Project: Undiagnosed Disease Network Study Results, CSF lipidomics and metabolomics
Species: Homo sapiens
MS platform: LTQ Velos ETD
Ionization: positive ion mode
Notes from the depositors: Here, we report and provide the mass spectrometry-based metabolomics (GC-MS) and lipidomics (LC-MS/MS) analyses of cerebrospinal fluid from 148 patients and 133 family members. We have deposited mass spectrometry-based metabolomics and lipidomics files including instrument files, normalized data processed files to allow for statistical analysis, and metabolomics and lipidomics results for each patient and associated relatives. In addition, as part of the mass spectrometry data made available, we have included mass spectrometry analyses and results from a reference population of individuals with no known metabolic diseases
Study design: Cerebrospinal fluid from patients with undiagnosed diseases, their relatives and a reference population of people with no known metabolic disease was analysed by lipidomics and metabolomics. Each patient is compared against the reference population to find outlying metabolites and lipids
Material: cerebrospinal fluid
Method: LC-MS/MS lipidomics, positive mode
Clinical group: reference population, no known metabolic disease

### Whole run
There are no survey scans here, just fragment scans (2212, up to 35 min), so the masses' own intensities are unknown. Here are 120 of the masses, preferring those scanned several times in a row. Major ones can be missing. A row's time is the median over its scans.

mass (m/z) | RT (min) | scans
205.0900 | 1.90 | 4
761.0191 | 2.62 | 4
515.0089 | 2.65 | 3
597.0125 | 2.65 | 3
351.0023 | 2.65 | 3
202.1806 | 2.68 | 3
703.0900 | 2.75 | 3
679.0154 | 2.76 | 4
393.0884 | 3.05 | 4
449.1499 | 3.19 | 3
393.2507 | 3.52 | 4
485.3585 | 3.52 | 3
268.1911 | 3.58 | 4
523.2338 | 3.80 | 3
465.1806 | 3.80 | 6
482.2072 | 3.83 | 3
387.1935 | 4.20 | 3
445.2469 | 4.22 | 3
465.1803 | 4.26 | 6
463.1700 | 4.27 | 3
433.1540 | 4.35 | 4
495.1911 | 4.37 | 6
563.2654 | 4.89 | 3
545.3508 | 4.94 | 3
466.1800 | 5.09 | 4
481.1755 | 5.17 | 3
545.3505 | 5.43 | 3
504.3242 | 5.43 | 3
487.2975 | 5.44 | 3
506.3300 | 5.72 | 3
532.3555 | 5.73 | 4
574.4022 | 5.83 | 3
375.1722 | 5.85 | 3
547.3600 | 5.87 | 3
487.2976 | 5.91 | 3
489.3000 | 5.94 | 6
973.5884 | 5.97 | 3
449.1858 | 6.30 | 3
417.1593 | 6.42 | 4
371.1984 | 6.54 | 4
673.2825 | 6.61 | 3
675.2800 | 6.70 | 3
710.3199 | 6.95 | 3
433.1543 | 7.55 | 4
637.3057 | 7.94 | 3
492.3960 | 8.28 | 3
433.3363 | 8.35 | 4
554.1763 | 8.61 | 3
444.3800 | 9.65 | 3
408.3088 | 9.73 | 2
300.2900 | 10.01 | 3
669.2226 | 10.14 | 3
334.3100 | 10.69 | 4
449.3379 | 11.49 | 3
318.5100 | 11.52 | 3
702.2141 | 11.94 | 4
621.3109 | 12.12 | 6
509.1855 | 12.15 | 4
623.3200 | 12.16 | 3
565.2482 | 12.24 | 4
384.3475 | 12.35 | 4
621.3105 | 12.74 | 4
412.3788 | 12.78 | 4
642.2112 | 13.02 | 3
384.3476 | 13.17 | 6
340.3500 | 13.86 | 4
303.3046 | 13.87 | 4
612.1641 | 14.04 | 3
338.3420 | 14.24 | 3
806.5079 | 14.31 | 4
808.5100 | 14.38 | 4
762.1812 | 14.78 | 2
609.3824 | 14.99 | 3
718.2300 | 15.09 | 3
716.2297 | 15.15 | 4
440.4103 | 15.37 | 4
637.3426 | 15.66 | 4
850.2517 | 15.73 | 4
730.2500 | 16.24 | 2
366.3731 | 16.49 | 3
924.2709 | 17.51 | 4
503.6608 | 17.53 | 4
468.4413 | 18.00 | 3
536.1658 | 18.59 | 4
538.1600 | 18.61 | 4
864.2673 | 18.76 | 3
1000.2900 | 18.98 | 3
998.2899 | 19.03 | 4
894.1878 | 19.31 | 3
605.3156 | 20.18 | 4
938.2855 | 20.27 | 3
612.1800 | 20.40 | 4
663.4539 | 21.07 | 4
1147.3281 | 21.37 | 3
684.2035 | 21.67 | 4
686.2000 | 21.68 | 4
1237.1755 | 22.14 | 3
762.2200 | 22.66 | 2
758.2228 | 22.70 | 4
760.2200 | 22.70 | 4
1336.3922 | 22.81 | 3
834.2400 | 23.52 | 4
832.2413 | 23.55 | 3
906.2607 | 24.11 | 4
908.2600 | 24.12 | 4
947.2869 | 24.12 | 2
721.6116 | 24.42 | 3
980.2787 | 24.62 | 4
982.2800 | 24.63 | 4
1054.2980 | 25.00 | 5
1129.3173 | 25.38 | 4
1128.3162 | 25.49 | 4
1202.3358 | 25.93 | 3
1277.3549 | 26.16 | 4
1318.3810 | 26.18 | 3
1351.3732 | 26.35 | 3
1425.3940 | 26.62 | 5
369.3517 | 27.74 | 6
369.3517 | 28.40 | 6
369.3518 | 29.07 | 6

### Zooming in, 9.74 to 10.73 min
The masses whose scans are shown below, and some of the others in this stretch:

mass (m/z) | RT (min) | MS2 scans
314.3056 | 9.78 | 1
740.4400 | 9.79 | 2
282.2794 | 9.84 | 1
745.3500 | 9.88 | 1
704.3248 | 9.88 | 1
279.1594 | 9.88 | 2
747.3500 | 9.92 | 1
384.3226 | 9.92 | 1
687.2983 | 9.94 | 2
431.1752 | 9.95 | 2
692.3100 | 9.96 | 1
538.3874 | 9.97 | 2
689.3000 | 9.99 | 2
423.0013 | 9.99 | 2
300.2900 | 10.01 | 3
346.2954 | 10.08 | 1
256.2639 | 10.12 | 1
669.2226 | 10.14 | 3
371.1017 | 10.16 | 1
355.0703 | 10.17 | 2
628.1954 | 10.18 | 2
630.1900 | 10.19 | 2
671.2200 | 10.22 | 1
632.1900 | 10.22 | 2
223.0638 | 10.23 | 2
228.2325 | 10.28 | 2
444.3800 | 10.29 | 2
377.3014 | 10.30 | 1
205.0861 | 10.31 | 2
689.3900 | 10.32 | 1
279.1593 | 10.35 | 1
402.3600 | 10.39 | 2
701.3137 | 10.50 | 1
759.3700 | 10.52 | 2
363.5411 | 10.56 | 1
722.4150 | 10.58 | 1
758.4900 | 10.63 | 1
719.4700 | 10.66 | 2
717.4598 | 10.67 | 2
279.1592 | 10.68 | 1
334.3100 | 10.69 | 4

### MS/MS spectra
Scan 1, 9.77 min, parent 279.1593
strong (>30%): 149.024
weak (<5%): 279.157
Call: C16H23O4+; most likely C16H22O4 as [M+H]+. No structure assigned. Estimated probability 0.95. Likely class: Benzene and substituted derivatives.
Chance of each structure for C16H22O4 [M+H]+: Diisobutyl phthalate, CC(C)COC(=O)c1ccccc1C(=O)OCC(C)C, p=21%; Octyl hydrogen phthalate, CCCCCCCCOC(=O)c1ccccc1C(=O)O, p=6%; Dibutyl phthalate, CCCCOC(=O)c1ccccc1C(=O)OCCCC, p=6%; other, p=67%
Assigned peaks: m/z 149.024 C8H5O3+; m/z 279.157 C16H23O4+ (precursor)

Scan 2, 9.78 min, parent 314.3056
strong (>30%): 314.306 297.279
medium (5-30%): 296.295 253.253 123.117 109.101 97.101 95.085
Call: C19H39NO2, seen as [M+H]+. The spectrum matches Heptadecanoyl Ethanolamide, CCCCCCCCCCCCCCCCC(=O)NCCO (MSI level 2). Shorthand NAE 17:0. The spectrum does not place double bonds or branches. (Organic nitrogen compounds / Organonitrogen compounds).
Assigned peaks: m/z 95.085 C7H11+; m/z 97.101 C7H13+; m/z 109.101 C8H13+; m/z 123.117 C9H15+; m/z 253.253 C17H33O+ (C2H7NO lost); m/z 296.295 C19H38NO+ (H2O lost); m/z 297.279 C19H37O2+ (NH3 lost); m/z 314.306 C19H40NO2+ (precursor)

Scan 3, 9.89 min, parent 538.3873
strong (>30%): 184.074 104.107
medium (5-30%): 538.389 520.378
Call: Lipid: LPC 19:0 (C27H56NO7P, [M+H]+).
Assigned peaks: m/z 104.107 C5H14NO+; m/z 184.074 C5H15NO4P+; m/z 520.378 C27H55NO6P+ (H2O lost); m/z 538.389 C27H57NO7P+ (precursor)

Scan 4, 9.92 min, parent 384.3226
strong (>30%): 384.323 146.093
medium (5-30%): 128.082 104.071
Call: C21H42N3O3+; most likely C21H41N3O3 as [M+H]+. No structure assigned. Estimated probability 0.91. Likely class: Carboxylic acids and derivatives.
Chance of each structure for C21H41N3O3 [M+H]+: CCCCCCCCCCCCCCCC(=O)NC(=N)N(C)CC(=O)OC (in silico), p=15%; other, p=85%
Assigned peaks: m/z 104.071 C4H10NO2+; m/z 128.082 C5H10N3O+; m/z 146.093 C5H12N3O2+; m/z 384.323 C21H42N3O3+ (precursor)

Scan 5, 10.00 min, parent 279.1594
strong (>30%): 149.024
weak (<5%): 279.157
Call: C16H23O4+; most likely C16H22O4 as [M+H]+. No structure assigned. Estimated probability 0.86.
Chance of each structure for C16H22O4 [M+H]+: Octyl hydrogen phthalate, CCCCCCCCOC(=O)c1ccccc1C(=O)O, p=32%; Diisobutyl phthalate, CC(C)COC(=O)c1ccccc1C(=O)OCC(C)C, p=5%; Dibutyl phthalate, CCCCOC(=O)c1ccccc1C(=O)OCCCC, p=5%; other, p=58%
Assigned peaks: m/z 149.024 C8H5O3+; m/z 279.157 C16H23O4+ (precursor)

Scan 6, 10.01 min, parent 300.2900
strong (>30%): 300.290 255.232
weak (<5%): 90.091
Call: Composition C18H38NO2+; not identified further. Estimated probability 1.00. Likely class: Fatty Acyls.
Assigned peaks: m/z 90.091 C4H12NO+; m/z 255.232 C16H31O2+ (C2H7N lost); m/z 300.290 C18H38NO2+ (precursor)

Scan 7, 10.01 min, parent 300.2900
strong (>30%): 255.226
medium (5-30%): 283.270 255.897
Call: Composition C18H38NO2+; not identified further. Much of the strong signal is not assigned to this ion.

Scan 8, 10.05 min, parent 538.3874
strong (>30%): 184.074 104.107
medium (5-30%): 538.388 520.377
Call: Lipid: LPC 19:0 (C27H56NO7P, [M+H]+).
Assigned peaks: m/z 104.107 C5H14NO+; m/z 184.074 C5H15NO4P+; m/z 520.377 C27H55NO6P+ (H2O lost); m/z 538.388 C27H57NO7P+ (precursor)

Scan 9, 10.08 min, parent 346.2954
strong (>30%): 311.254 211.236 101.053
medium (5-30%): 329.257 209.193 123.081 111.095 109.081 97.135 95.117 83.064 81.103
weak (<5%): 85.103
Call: Best ion formula, uncertain: C19H40NO4+. A better scan would help confirm this. Much of the strong signal is not assigned to this ion.

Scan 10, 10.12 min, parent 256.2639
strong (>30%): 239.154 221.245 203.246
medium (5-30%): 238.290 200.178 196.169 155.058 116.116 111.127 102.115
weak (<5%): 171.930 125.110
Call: Best ion formula, uncertain: C16H34NO+. A better scan would help confirm this.

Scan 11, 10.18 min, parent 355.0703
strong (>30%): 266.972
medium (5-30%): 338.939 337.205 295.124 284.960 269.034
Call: Reads as inorganic or metal-containing ion. Estimated probability 0.80.

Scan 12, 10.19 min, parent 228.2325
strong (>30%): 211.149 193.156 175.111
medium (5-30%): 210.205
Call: Composition C14H30NO+; not identified further. A better scan would help confirm this. Much of the strong signal is not assigned to this ion.

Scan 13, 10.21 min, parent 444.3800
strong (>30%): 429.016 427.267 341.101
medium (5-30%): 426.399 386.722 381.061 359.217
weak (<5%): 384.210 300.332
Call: Reads as siloxane background ion. A better scan would help confirm this. Estimated probability 0.93.

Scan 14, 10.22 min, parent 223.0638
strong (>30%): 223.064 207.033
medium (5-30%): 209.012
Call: Reads as siloxane background ion. Estimated probability 0.95.

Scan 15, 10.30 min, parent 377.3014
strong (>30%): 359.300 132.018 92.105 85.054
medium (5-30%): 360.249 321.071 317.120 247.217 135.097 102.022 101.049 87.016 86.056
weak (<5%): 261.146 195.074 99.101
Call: Best ion formula, uncertain: C22H42NaO3+. Another ion of the same compound would help confirm this. Much of the strong signal is not assigned to this ion.

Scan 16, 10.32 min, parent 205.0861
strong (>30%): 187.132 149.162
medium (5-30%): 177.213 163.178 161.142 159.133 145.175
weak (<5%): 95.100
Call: Best ion formula, uncertain: C12H13O3+. A better scan would help confirm this. Much of the strong signal is not assigned to this ion.

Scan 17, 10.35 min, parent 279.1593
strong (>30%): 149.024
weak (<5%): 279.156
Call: Tentatively Dibutyl phthalate, CCCCOC(=O)c1ccccc1C(=O)OCCCC or a related isomer (C16H22O4, [M+H]+). Estimated probability 0.52. Likely class: Benzene and substituted derivatives.
Assigned peaks: m/z 149.024 C8H5O3+

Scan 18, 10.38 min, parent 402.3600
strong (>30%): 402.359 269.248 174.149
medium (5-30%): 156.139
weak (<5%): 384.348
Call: C23H48NO4+; most likely C23H47NO4 as [M+H]+. No structure assigned. Estimated probability 0.98.
Assigned peaks: m/z 156.139 C9H18NO+; m/z 174.149 C9H20NO2+; m/z 269.248 C17H33O2+; m/z 384.348 C23H46NO3+ (H2O lost); m/z 402.359 C23H48NO4+ (precursor)

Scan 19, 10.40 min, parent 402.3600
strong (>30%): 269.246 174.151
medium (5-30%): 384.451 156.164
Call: Composition C23H48NO4+; not identified further. A better scan would help confirm this. Estimated probability 0.97.
Assigned peaks: m/z 269.246 C17H33O2+

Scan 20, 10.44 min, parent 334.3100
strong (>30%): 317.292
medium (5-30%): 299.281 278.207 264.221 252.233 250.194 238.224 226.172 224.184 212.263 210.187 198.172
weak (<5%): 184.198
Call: Composition C22H40NO+; not identified further. A better scan would help confirm this. Much of the strong signal is not assigned to this ion.

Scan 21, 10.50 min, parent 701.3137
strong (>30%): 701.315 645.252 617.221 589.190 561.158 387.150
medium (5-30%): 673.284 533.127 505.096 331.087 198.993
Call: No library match. Ranked ion formulas (unconfirmed): C42H42FN4O5+ 0.45. Mass differences fit C2H4 to 673.284, C4H8 to 645.252.

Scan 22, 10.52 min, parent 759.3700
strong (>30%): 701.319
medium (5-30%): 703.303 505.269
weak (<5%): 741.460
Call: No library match. Formula: undetermined.

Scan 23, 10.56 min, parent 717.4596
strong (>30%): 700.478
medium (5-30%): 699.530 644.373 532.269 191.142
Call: Best ion formula, uncertain: C42H61N4O6+. A better scan would help confirm this. Much of the strong signal is not assigned to this ion.

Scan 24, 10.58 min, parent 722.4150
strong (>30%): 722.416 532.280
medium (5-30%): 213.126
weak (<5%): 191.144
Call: Tentatively Antioxidant TH-1790, Cc1cc(C(C)(C)C)c(O)c(C)c1Cn1c(=O)n(Cc2c(C)cc(C(C)(C)C)c(O)c2C)c(=O)n(Cc2c(C)cc(C(C)(C)C)c(O)c2C)c1=O (C42H57N3O6, [M+Na]+). Estimated probability 0.57. Likely class: Benzene and substituted derivatives.
Chance of each structure for C42H57N3O6 [M+Na]+: Antioxidant TH-1790, Cc1cc(C(C)(C)C)c(O)c(C)c1Cn1c(=O)n(Cc2c(C)cc(C(C)(C)C)c(O)c2C)c(=O)n(Cc2c(C)cc(C(C)(C)C)c(O)c2C)c1=O, p=57%; CCc1cc(Cn2c(=O)n(Cc3cc(CC)c(O)c(C(C)(C)C)c3)c(=O)n(Cc3cc(CC)c(O)c(C(C)(C)C)c3)c2=O)cc(C(C)(C)C)c1O, p=4%; CC(C)c1cc(Cn2c(=O)n(Cc3cc(C(C)C)c(O)c(C(C)C)c3)c(=O)n(Cc3cc(C(C)C)c(O)c(C(C)C)c3)c2=O)cc(C(C)C)c1O, p=4%; other, p=35%
Assigned peaks: m/z 191.144 C13H19O+; m/z 213.126 C13H18NaO+; m/z 722.416 C42H57N3NaO6+ (precursor)

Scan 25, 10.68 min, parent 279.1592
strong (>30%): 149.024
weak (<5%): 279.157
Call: C16H23O4+; most likely C16H22O4 as [M+H]+. No structure assigned. Estimated probability 0.95. Likely class: Benzene and substituted derivatives.
Chance of each structure for C16H22O4 [M+H]+: Dibutyl phthalate, CCCCOC(=O)c1ccccc1C(=O)OCCCC, p=21%; Octyl hydrogen phthalate, CCCCCCCCOC(=O)c1ccccc1C(=O)O, p=6%; Diisobutyl phthalate, CC(C)COC(=O)c1ccccc1C(=O)OCC(C)C, p=6%; other, p=67%
Assigned peaks: m/z 149.024 C8H5O3+; m/z 279.157 C16H23O4+ (precursor)

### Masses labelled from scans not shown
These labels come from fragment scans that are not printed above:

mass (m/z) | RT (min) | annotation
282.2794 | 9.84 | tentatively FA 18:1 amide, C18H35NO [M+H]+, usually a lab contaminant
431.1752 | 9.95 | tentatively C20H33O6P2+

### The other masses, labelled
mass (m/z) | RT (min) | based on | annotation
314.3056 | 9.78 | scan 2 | putatively Heptadecanoyl Ethanolamide or an isomer, C19H39NO2 [M+H]+
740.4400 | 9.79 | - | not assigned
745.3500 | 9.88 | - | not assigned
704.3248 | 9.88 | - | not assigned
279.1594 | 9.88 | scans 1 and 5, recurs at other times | probably C16H22O4 [M+H]+ (perhaps background, or a peak's tail)
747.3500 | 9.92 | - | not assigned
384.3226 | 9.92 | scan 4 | probably C21H41N3O3 [M+H]+
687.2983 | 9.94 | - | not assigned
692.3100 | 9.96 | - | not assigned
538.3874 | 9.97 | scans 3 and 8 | LPC 19:0, C27H56NO7P [M+H]+
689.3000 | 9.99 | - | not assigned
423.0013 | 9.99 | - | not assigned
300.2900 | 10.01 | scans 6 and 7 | C18H38NO2+
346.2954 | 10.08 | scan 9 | tentatively C19H40NO4+ (the spectrum may be mixed)
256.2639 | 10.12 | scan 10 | tentatively C16H34NO+
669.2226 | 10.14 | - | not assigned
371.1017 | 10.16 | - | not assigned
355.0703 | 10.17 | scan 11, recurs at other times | probably an inorganic or metal-containing ion (perhaps background, or a peak's tail)
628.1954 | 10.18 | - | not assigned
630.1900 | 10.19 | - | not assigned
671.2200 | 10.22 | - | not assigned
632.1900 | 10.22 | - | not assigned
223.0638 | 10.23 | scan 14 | probably a siloxane background ion
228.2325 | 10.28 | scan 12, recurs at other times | probably C14H30NO+ (the spectrum may be mixed) (perhaps background, or a peak's tail)
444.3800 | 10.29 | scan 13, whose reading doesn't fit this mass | not assigned
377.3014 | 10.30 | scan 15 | tentatively C22H42NaO3+ (the spectrum may be mixed)
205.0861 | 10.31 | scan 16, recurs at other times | tentatively C12H13O3+ (the spectrum may be mixed) (perhaps background, or a peak's tail)
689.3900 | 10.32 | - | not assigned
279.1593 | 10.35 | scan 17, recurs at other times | tentatively Dibutyl phthalate or an isomer, C16H22O4 [M+H]+, usually a lab contaminant (perhaps background, or a peak's tail)
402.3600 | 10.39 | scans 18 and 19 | probably C23H47NO4 [M+H]+
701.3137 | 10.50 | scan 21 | not assigned
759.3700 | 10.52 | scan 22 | not assigned
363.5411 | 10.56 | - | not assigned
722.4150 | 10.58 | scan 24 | tentatively Antioxidant TH-1790, C42H57N3O6 [M+Na]+, usually a lab contaminant
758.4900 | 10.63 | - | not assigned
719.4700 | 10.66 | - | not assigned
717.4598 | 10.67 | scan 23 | tentatively C42H61N4O6+ (the spectrum may be mixed)
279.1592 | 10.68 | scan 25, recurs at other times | probably C16H22O4 [M+H]+ (perhaps background, or a peak's tail)
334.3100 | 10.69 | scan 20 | probably C22H40NO+ (the spectrum may be mixed)